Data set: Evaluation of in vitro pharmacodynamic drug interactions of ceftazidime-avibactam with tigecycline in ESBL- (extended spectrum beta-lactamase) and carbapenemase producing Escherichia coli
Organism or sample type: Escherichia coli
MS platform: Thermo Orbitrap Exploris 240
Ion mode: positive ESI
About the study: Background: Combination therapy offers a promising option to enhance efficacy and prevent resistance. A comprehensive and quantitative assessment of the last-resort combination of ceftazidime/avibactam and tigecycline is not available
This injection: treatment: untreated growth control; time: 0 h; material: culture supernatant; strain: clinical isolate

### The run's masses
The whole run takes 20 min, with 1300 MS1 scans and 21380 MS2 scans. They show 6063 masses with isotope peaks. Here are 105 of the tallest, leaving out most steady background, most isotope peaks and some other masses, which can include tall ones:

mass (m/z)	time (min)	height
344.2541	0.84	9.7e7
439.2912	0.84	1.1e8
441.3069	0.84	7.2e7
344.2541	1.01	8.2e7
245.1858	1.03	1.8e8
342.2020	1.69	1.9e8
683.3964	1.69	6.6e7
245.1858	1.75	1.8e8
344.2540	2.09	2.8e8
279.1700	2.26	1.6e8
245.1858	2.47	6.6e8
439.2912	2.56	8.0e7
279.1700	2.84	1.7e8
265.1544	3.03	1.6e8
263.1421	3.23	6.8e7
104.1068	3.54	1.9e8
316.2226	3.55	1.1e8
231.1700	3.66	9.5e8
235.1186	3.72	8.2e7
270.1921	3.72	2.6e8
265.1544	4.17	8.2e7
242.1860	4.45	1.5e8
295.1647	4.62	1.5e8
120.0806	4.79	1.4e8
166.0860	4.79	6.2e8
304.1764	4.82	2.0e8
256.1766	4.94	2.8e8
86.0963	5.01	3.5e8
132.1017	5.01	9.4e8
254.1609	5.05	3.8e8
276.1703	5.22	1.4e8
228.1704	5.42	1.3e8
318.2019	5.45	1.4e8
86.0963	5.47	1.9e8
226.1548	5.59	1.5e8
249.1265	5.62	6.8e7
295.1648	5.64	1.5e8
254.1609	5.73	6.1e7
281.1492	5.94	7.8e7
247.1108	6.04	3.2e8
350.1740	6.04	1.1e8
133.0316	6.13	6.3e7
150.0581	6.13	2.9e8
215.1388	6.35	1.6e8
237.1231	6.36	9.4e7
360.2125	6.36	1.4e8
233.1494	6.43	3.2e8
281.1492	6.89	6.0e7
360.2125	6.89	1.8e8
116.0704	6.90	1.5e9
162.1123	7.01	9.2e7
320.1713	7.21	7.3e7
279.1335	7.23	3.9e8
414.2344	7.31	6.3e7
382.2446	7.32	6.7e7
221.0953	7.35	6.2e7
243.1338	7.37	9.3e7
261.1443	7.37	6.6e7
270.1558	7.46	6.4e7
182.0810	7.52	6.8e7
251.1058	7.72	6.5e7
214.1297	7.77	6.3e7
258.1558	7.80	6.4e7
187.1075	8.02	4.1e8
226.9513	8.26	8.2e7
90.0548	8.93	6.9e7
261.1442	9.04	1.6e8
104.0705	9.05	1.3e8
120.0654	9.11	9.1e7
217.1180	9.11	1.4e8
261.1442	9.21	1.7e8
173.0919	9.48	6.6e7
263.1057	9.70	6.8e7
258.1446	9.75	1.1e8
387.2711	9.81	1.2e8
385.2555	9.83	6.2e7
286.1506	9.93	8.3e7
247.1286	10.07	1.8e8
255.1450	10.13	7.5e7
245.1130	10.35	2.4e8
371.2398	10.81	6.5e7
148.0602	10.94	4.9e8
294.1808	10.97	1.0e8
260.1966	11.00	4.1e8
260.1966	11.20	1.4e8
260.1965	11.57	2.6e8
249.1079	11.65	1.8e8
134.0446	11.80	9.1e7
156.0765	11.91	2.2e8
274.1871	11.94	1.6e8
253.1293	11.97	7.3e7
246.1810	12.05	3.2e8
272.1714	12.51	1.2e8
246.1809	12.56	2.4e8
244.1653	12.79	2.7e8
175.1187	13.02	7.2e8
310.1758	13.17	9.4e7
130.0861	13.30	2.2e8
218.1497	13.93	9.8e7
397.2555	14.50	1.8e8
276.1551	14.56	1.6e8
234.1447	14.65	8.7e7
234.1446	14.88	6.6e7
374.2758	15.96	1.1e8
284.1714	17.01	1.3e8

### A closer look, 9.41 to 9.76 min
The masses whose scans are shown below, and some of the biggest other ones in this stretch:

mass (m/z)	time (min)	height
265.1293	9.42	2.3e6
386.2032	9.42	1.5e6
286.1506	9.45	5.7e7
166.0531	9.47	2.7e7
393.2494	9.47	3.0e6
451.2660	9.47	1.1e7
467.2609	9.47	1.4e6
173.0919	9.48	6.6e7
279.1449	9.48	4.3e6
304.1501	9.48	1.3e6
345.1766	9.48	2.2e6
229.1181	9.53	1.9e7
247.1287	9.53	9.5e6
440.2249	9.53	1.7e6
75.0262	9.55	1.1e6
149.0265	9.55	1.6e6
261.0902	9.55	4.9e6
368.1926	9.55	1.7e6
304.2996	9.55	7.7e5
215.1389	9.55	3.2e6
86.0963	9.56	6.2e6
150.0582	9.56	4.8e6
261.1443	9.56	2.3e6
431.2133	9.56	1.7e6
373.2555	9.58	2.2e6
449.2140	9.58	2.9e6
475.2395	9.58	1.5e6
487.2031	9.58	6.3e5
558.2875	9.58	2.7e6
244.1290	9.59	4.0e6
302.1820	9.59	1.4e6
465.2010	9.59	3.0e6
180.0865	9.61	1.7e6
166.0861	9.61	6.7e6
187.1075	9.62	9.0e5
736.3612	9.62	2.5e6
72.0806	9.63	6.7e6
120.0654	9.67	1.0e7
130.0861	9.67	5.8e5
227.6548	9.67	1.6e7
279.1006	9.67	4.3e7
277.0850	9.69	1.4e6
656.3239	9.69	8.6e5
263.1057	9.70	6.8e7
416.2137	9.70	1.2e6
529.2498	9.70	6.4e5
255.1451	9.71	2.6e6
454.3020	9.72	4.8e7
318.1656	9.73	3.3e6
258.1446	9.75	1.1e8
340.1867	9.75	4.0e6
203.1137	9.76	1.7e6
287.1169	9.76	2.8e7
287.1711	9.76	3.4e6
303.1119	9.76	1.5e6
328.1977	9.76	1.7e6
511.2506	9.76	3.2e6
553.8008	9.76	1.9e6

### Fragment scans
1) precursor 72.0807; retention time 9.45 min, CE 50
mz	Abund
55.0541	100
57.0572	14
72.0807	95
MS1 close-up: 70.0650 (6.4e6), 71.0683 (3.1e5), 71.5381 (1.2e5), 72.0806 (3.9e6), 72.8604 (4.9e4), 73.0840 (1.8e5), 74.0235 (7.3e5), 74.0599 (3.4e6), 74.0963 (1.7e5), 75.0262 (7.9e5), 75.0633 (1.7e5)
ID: Ion formula C4H10N+; adduct and structure open. Possibly formed in the source.
Peak formulas, by exact mass:
- 55.0541 C4H7+ loss of NH3
- 72.0807 precursor

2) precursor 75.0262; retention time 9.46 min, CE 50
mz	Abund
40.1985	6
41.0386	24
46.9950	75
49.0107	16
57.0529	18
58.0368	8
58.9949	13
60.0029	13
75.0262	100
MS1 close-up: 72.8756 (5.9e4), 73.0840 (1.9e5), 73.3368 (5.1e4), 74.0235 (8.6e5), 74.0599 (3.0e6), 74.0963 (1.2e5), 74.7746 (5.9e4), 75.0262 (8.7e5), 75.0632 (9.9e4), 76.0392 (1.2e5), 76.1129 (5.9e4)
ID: Likely formula C3H6S ([M+H]+, ion C3H7S+).
Peak formulas, by exact mass:
- 41.0386 C3H5+ loss of H2S
- 46.9950 CH3S+ loss of C2H4
- 49.0107 CH5S+ loss of C2H2
- 58.9949 C2H3S+ loss of CH4
- 75.0262 precursor

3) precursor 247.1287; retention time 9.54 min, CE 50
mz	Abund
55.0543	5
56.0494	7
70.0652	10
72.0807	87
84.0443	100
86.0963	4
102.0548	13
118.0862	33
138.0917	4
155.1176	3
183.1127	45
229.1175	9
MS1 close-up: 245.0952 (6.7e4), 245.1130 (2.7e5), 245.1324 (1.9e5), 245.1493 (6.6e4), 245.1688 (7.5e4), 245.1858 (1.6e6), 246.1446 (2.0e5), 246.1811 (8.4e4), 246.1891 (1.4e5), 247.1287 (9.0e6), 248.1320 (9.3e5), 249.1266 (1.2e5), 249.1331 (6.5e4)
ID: Tentatively H-glu-val-oh, CC(C)C(NC(=O)C(N)CCC(=O)O)C(=O)O or a related isomer (C10H18N2O5, [M+H]+). Class: Carboxylic acids and derivatives.
Peak formulas, by exact mass:
- 55.0543 C4H7+ loss of C6H12N2O5
- 56.0494 C3H6N+ loss of C7H13NO5
- 70.0652 C4H8N+ loss of C6H11NO5
- 72.0807 C4H10N+ loss of C6H9NO5
- 84.0443 C4H6NO+ loss of C6H13NO4
- 102.0548 C4H8NO2+ loss of C6H11NO3
- 118.0862 C5H12NO2+ loss of C5H7NO3
- 183.1127 C9H15N2O2+ loss of CH2O2 + H2O
- 229.1175 C10H17N2O4+ loss of H2O

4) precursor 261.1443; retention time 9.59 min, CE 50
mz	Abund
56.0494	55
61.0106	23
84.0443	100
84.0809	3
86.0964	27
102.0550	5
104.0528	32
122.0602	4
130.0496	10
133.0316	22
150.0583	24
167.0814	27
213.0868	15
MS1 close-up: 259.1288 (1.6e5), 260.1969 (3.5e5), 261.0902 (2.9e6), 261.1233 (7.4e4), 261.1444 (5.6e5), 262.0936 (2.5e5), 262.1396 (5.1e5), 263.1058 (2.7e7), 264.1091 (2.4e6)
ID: Tentatively gamma-Glutamylleucine, CC(C)CC(NC(=O)CCC(N)C(=O)O)C(=O)O or a related isomer (C11H20N2O5, [M+H]+). Class: Carboxylic acids and derivatives. This scan alone may not settle the call. The spectrum may be mixed.
Peak formulas, by exact mass:
- 56.0494 C3H6N+
- 84.0443 C4H6NO+ loss of C7H15NO4
- 86.0964 C5H12N+ loss of C6H9NO5
- 102.0550 C4H8NO2+ loss of C7H13NO3
- 122.0602 C7H8NO+
- 130.0496 C5H8NO3+ loss of C6H13NO2
- 167.0814 C8H11N2O2+
- 213.0868 C9H13N2O4+

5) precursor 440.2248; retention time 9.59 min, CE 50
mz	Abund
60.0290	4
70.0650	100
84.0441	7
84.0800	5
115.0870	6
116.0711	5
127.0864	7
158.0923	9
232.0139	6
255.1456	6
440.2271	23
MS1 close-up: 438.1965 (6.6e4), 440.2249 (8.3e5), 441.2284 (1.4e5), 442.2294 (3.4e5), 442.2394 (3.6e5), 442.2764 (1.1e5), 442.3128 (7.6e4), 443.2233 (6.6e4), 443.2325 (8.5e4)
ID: Likely formula C18H29N7O6 ([M+H]+, ion C18H30N7O6+). Class: Polypeptides.
Peak formulas, by exact mass:
- 70.0650 C4H8N+
- 84.0441 C4H6NO+
- 84.0800 C5H10N+
- 115.0870 C5H11N2O+
- 116.0711 C5H10NO2+
- 127.0864 C6H11N2O+
- 158.0923 C6H12N3O2+
- 255.1456 C11H19N4O3+ loss of C7H11N3O3
- 440.2271 precursor
Candidates for C18H29N7O6 [M+H]+, with the chance of each:
- N=C(N)NCCCC(NC(=O)C1CCCN1C(=O)CNC(=O)C1CCC(=O)N1)C(=O)O (in silico) 0.16
- something else 0.84

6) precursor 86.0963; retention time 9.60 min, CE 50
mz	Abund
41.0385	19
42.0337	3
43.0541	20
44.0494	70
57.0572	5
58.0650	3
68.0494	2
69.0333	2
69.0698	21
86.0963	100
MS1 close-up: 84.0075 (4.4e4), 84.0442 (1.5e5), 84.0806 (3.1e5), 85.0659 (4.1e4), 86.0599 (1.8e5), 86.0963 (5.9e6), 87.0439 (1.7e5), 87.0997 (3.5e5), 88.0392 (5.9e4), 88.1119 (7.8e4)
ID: Ion formula C5H12N+; adduct and structure open. Possibly formed in the source.
Peak formulas, by exact mass:
- 41.0385 C3H5+ loss of C2H7N
- 42.0337 C2H4N+ loss of C3H8
- 43.0541 C3H7+ loss of C2H5N
- 44.0494 C2H6N+ loss of C3H6
- 58.0650 C3H8N+ loss of C2H4
- 69.0698 C5H9+ loss of NH3
- 86.0963 precursor

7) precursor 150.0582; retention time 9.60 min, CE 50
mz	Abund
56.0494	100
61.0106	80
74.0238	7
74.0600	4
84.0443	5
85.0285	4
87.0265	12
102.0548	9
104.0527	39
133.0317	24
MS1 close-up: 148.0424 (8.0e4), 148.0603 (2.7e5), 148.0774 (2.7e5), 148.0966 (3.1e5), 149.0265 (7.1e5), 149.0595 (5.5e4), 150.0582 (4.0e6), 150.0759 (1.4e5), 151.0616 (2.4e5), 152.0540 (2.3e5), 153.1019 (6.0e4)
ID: Neutral formula C5H11NO2S ([M+H]+); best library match Methionine, SMILES CSCCC(N)C(=O)O. Class: Organic acids and derivatives > Carboxylic acids and derivatives.
Peak formulas, by exact mass:
- 56.0494 C3H6N+ loss of C2H6O2S
- 61.0106 C2H5S+ loss of C3H7NO2
- 74.0238 C2H4NO2+ loss of C3H8S
- 74.0600 C3H8NO+ loss of C2H4OS
- 84.0443 C4H6NO+
- 85.0285 C4H5O2+
- 87.0265 C4H7S+ loss of CH5NO2
- 102.0548 C4H8NO2+ loss of CH4S
- 104.0527 C4H10NS+ loss of CH2O2
- 133.0317 C5H9O2S+ loss of NH3

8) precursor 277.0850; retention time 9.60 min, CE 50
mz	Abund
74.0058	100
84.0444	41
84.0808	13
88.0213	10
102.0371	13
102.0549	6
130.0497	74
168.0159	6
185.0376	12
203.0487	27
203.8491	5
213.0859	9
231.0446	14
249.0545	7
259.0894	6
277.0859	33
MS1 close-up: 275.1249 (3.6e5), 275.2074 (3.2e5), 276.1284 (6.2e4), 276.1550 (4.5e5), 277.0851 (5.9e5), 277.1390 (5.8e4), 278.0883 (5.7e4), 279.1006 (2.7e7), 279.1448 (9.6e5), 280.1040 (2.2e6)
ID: Ion formula C10H17N2O5S+; adduct and structure open. Class: Carboxylic acids and derivatives.
Peak formulas, by exact mass:
- 74.0058 C2H4NS+
- 84.0444 C4H6NO+ loss of C6H11NO4S
- 84.0808 C5H10N+ loss of C5H7NO5S
- 88.0213 C3H6NS+ loss of C7H11NO5
- 102.0371 C4H8NS+ loss of C6H9NO5
- 102.0549 C4H8NO2+ loss of C6H9NO3S
- 130.0497 C5H8NO3+ loss of C5H9NO2S
- 185.0376 C7H9N2O2S+ loss of C3H8O3
- 203.0487 C7H11N2O3S+ loss of C3H6O2
- 213.0859 C9H13N2O4+ loss of CH4OS
- 249.0545 C8H13N2O5S+ loss of C2H4
- 277.0859 precursor

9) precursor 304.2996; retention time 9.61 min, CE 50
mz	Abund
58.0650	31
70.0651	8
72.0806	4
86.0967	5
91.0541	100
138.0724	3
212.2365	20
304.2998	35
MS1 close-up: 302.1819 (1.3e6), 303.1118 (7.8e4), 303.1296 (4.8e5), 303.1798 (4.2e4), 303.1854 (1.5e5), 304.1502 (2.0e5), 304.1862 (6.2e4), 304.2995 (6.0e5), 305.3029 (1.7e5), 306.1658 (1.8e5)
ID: Ion formula C21H38N+; adduct and structure open. Class: Benzene and substituted derivatives.
Peak formulas, by exact mass:
- 58.0650 C3H8N+
- 70.0651 C4H8N+
- 72.0806 C4H10N+
- 86.0967 C5H12N+
- 91.0541 C7H7+
- 212.2365 C14H30N+ loss of C7H8
- 304.2998 precursor

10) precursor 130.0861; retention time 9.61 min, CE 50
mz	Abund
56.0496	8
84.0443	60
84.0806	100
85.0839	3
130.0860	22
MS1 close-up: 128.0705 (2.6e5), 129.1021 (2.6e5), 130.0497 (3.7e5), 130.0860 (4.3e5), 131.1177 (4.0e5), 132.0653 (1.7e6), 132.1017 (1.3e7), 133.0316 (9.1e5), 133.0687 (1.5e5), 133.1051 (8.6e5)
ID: Ion formula C6H12NO2+; adduct and structure open. Class: Carboxylic acids and derivatives. Possibly formed in the source.
Peak formulas, by exact mass:
- 56.0496 C3H6N+ loss of C3H6O2
- 84.0443 C4H6NO+ loss of C2H6O
- 84.0806 C5H10N+ loss of CH2O2
- 130.0860 precursor

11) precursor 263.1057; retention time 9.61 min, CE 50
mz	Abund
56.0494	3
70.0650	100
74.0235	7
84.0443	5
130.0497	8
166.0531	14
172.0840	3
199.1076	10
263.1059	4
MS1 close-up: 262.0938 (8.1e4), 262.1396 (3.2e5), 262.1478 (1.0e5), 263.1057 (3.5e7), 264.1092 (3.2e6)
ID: Likely formula C10H18N2O4S ([M+H]+, ion C10H19N2O4S+). Class: Carboxylic acids and derivatives.
Peak formulas, by exact mass:
- 70.0650 C4H8N+ loss of C6H11NO4S
- 74.0235 C2H4NO2+ loss of C8H15NO2S
- 84.0443 C4H6NO+ loss of C6H13NO3S
- 130.0497 C5H8NO3+ loss of C5H11NOS
- 166.0531 C5H12NO3S+ loss of C5H7NO
- 199.1076 C9H15N2O3+ loss of CH4OS
- 263.1059 precursor
Candidates for C10H18N2O4S [M+H]+, with the chance of each:
- CS(=O)CCC(NC(=O)C1CCCN1)C(=O)O (in silico) 0.21
- something else 0.79

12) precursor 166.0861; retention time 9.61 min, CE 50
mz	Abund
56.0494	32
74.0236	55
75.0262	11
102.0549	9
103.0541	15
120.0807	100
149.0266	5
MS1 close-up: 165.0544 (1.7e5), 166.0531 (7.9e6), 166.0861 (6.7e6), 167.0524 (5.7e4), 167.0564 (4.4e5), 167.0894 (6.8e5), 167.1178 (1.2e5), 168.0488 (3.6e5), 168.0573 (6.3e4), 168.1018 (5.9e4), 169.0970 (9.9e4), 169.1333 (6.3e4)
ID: Ion formula C9H12NO2+; adduct and structure open. Class: Carboxylic acids and derivatives.
Peak formulas, by exact mass:
- 56.0494 C3H6N+ loss of C6H6O2
- 74.0236 C2H4NO2+ loss of C7H8
- 102.0549 C4H8NO2+ loss of C5H4
- 103.0541 C8H7+ loss of CH5NO2
- 120.0807 C8H10N+ loss of CH2O2

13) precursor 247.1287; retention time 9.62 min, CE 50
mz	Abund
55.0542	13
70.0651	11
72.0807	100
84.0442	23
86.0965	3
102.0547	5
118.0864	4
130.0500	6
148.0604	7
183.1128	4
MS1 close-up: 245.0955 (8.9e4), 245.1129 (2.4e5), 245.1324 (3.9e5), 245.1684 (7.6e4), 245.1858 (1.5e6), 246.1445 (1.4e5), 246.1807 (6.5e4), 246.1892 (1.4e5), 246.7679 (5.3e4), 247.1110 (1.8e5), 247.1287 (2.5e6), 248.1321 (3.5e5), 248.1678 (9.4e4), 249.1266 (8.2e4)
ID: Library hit: Val-Glu; C10H18N2O5; [M+H]+; CC(C)C(N)C(=O)NC(CCC(=O)O)C(=O)O. (Organic acids and derivatives > Carboxylic acids and derivatives).
Peak formulas, by exact mass:
- 72.0807 C4H10N+ valine immonium
- 84.0442 C4H6NO+ loss of C6H13NO4
- 102.0547 C4H8NO2+ loss of C6H11NO3
- 130.0500 C5H8NO3+ loss of C5H11NO2
- 148.0604 C5H10NO4+ (piece *NC(CCC(=O)O)C(=O)O)

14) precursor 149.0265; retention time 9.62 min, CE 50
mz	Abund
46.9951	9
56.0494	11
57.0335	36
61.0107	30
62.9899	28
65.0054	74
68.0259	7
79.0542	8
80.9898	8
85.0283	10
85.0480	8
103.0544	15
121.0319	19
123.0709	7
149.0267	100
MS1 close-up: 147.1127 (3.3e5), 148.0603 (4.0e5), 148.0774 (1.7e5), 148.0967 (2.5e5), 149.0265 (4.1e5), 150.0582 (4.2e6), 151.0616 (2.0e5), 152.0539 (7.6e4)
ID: Ion formula C5H9O3S+; adduct and structure open.
Peak formulas, by exact mass:
- 46.9951 CH3S+ loss of C4H6O3
- 57.0335 C3H5O+ loss of C2H4O2S
- 61.0107 C2H5S+ loss of C3H4O3
- 62.9899 CH3OS+ loss of C4H6O2
- 65.0054 CH5OS+ loss of C4H4O2
- 85.0283 C4H5O2+ loss of CH4OS
- 121.0319 C4H9O2S+ loss of CO
- 149.0267 precursor

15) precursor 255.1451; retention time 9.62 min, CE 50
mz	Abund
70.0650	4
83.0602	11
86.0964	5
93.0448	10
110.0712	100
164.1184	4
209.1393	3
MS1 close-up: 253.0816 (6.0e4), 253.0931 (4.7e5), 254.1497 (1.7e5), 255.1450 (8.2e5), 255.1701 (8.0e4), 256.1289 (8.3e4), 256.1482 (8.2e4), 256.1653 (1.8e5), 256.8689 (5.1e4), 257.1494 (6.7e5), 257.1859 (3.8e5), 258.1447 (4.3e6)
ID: Level 3: C11H18N4O3 | [M+H]+ | histidyl-dl-valine or isomer | CC(C)C(NC(=O)C(N)Cc1c[nH]cn1)C(=O)O. Compound class: Carboxylic acids and derivatives.
Peak formulas, by exact mass:
- 70.0650 C4H8N+ loss of C7H11N3O3
- 83.0602 C4H7N2+ loss of C7H12N2O3
- 86.0964 C5H12N+ loss of C6H7N3O3
- 93.0448 C5H5N2+ loss of C6H14N2O3
- 110.0712 C5H8N3+ loss of C6H11NO3
- 164.1184 C9H14N3+ loss of C2H5NO3
- 209.1393 C10H17N4O+ loss of CH2O2

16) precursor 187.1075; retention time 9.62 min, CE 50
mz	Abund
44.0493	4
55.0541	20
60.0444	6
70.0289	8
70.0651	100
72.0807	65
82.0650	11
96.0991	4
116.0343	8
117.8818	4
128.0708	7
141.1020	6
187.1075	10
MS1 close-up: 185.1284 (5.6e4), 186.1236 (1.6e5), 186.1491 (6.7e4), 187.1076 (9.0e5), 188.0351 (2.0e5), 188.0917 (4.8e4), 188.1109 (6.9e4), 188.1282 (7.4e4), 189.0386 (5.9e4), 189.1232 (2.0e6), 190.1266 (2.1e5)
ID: Ion formula C8H15N2O3+; adduct and structure open. Class: Carboxylic acids and derivatives. Possibly formed in the source.
Peak formulas, by exact mass:
- 44.0493 C2H6N+ loss of C6H9NO3
- 55.0541 C4H7+ loss of C4H8N2O3
- 60.0444 C2H6NO+ loss of C6H9NO2
- 70.0289 C3H4NO+ loss of C5H11NO2
- 70.0651 C4H8N+ loss of C4H7NO3
- 72.0807 C4H10N+ loss of C4H5NO3
- 82.0650 C5H8N+ loss of C3H7NO3
- 116.0343 C4H6NO3+ loss of C4H9N
- 128.0708 C6H10NO2+ loss of C2H5NO
- 141.1020 C7H13N2O+ loss of CH2O2
- 187.1075 precursor

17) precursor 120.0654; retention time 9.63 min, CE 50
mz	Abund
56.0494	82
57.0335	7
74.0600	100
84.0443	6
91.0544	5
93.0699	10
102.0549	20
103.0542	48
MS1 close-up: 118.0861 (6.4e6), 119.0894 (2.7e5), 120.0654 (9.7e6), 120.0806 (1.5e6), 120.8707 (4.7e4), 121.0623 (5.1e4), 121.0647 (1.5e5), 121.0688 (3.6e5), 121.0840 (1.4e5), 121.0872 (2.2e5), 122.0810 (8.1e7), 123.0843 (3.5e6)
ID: Likely formula C4H9NO3 ([M+H]+, ion C4H10NO3+). Class: Carboxylic acids and derivatives.
Peak formulas, by exact mass:
- 56.0494 C3H6N+ loss of CH2O2 + H2O
- 57.0335 C3H5O+ loss of CH5NO2
- 74.0600 C3H8NO+ loss of CH2O2
- 84.0443 C4H6NO+ loss of 2 H2O
- 102.0549 C4H8NO2+ loss of H2O
Candidates for C4H9NO3 [M+H]+, with the chance of each:
- threonine, CC(O)C(N)C(=O)O 0.16
- something else 0.84

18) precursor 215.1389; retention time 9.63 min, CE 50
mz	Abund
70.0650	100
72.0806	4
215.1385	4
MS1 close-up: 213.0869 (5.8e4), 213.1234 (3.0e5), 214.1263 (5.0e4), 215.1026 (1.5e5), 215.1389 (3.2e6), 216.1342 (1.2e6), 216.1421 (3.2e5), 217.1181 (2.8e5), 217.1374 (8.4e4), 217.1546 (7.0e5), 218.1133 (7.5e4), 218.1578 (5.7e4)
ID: Ion formula C10H19N2O3+; adduct and structure open. Class: Carboxylic acids and derivatives.
Peak formulas, by exact mass:
- 70.0650 C4H8N+ loss of C6H11NO3
- 215.1385 precursor

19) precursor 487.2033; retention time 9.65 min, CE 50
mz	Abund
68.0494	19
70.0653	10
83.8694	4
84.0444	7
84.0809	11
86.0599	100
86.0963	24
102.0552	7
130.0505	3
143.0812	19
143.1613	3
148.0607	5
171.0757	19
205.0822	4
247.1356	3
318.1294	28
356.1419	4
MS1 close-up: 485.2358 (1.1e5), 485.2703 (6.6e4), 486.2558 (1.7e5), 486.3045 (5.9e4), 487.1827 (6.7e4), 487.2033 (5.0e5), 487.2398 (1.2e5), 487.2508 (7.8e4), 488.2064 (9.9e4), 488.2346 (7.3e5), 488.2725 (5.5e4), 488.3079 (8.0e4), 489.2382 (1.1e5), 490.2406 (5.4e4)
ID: Likely formula C20H30N4O10 ([M+H]+, ion C20H31N4O10+).
Peak formulas, by exact mass:
- 68.0494 C4H6N+
- 70.0653 C4H8N+
- 84.0444 C4H6NO+
- 84.0809 C5H10N+
- 86.0599 C4H8NO+
- 86.0963 C5H12N+
- 102.0552 C4H8NO2+
- 143.0812 C6H11N2O2+
- 148.0607 C5H10NO4+
- 171.0757 C7H11N2O3+
- 205.0822 C7H13N2O5+
- 318.1294 C12H20N3O7+ loss of C8H11NO3

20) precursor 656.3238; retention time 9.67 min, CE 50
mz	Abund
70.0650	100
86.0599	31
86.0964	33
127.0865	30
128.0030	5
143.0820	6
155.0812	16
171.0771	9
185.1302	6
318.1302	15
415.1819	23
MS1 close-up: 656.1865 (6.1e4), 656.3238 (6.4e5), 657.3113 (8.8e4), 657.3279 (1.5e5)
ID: Likely formula C28H45N7O11 ([M+H]+, ion C28H46N7O11+).
Peak formulas, by exact mass:
- 70.0650 C4H8N+
- 86.0599 C4H8NO+
- 86.0964 C5H12N+
- 127.0865 C6H11N2O+
- 143.0820 C6H11N2O2+
- 155.0812 C7H11N2O2+
- 171.0771 C7H11N2O3+
- 415.1819 C17H27N4O8+

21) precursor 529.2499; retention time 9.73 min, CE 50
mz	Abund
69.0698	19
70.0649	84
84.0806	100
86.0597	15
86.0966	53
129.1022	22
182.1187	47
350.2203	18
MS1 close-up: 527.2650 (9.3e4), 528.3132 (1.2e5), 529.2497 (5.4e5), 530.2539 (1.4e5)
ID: Best formula C32H33FN2O4 as [M+H]+; not identified further.
Peak formulas, by exact mass:
- 69.0698 C5H9+
- 70.0649 C4H8N+
- 84.0806 C5H10N+
- 86.0597 C4H8NO+
- 86.0966 C5H12N+
- 129.1022 C6H13N2O+
- 182.1187 C7H17FNO3+

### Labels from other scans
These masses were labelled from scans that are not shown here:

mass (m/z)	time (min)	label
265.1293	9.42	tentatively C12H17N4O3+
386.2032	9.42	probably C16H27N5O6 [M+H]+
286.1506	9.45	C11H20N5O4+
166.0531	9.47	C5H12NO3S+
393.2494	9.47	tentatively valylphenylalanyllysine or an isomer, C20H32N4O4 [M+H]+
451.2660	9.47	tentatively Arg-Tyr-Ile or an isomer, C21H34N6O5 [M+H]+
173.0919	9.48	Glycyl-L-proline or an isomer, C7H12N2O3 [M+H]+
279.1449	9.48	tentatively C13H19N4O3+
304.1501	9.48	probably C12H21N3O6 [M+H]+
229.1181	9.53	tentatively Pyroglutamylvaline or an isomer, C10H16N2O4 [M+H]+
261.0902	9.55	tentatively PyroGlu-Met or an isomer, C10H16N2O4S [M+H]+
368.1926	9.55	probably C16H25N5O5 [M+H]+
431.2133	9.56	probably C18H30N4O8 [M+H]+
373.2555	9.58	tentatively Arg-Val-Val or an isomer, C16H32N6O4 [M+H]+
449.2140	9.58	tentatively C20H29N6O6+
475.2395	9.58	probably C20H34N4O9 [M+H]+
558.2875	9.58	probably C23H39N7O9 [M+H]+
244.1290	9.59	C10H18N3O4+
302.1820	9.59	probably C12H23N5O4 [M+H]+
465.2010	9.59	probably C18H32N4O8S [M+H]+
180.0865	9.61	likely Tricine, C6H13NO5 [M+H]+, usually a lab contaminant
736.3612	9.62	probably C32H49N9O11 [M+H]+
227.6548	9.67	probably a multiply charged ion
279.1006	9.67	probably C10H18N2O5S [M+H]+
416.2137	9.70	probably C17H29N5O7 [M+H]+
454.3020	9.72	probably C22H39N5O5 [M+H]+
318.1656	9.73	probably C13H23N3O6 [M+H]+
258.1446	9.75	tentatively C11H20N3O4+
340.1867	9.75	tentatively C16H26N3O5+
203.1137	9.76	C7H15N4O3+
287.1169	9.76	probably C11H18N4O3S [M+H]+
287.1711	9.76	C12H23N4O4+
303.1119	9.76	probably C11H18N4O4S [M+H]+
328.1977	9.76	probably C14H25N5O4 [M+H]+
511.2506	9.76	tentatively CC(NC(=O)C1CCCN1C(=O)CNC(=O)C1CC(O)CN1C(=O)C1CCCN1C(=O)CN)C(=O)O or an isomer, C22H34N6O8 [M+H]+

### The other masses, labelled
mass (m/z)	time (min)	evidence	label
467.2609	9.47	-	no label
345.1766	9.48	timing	probably [2M+H]+ of the molecule that gives 173.0919 (Glycyl-L-proline or an isomer)
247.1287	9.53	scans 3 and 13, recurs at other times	putatively Val-Glu, C10H18N2O5 [M+H]+ (perhaps background, or a peak's tail)
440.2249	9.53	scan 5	probably C18H29N7O6 [M+H]+
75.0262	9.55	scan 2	probably C3H6S [M+H]+
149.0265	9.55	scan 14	C5H9O3S+
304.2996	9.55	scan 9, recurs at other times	C21H38N+ (perhaps background, or a peak's tail)
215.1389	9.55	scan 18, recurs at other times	C10H19N2O3+ (perhaps background, or a peak's tail)
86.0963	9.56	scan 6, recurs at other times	C5H12N+ (perhaps background, or a peak's tail)
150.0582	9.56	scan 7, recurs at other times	putatively Methionine, C5H11NO2S [M+H]+ (perhaps background, or a peak's tail)
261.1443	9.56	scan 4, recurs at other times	tentatively gamma-Glutamylleucine or an isomer, C11H20N2O5 [M+H]+ (the spectrum may be mixed) (perhaps background, or a peak's tail)
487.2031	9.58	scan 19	probably C20H30N4O10 [M+H]+
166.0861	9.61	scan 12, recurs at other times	C9H12NO2+ (perhaps background, or a peak's tail)
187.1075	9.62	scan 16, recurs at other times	C8H15N2O3+ (perhaps background, or a peak's tail)
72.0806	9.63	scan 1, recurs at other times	C4H10N+ (perhaps background, or a peak's tail)
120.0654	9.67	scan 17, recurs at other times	probably C4H9NO3 [M+H]+ (perhaps background, or a peak's tail)
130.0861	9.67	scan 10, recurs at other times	C6H12NO2+ (perhaps background, or a peak's tail)
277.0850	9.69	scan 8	C10H17N2O5S+
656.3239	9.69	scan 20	probably C28H45N7O11 [M+H]+
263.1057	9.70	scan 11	probably C10H18N2O4S [M+H]+
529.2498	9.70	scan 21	probably C32H33FN2O4 [M+H]+
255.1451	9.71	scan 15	tentatively histidyl-dl-valine or an isomer, C11H18N4O3 [M+H]+
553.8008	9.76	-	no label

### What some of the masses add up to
- At 9.48 min, 2 masses probably come from one molecule, Glycyl-L-proline or an isomer (C7H12N2O3): 173.0919 [M+H]+ and 345.1766 [2M+H]+.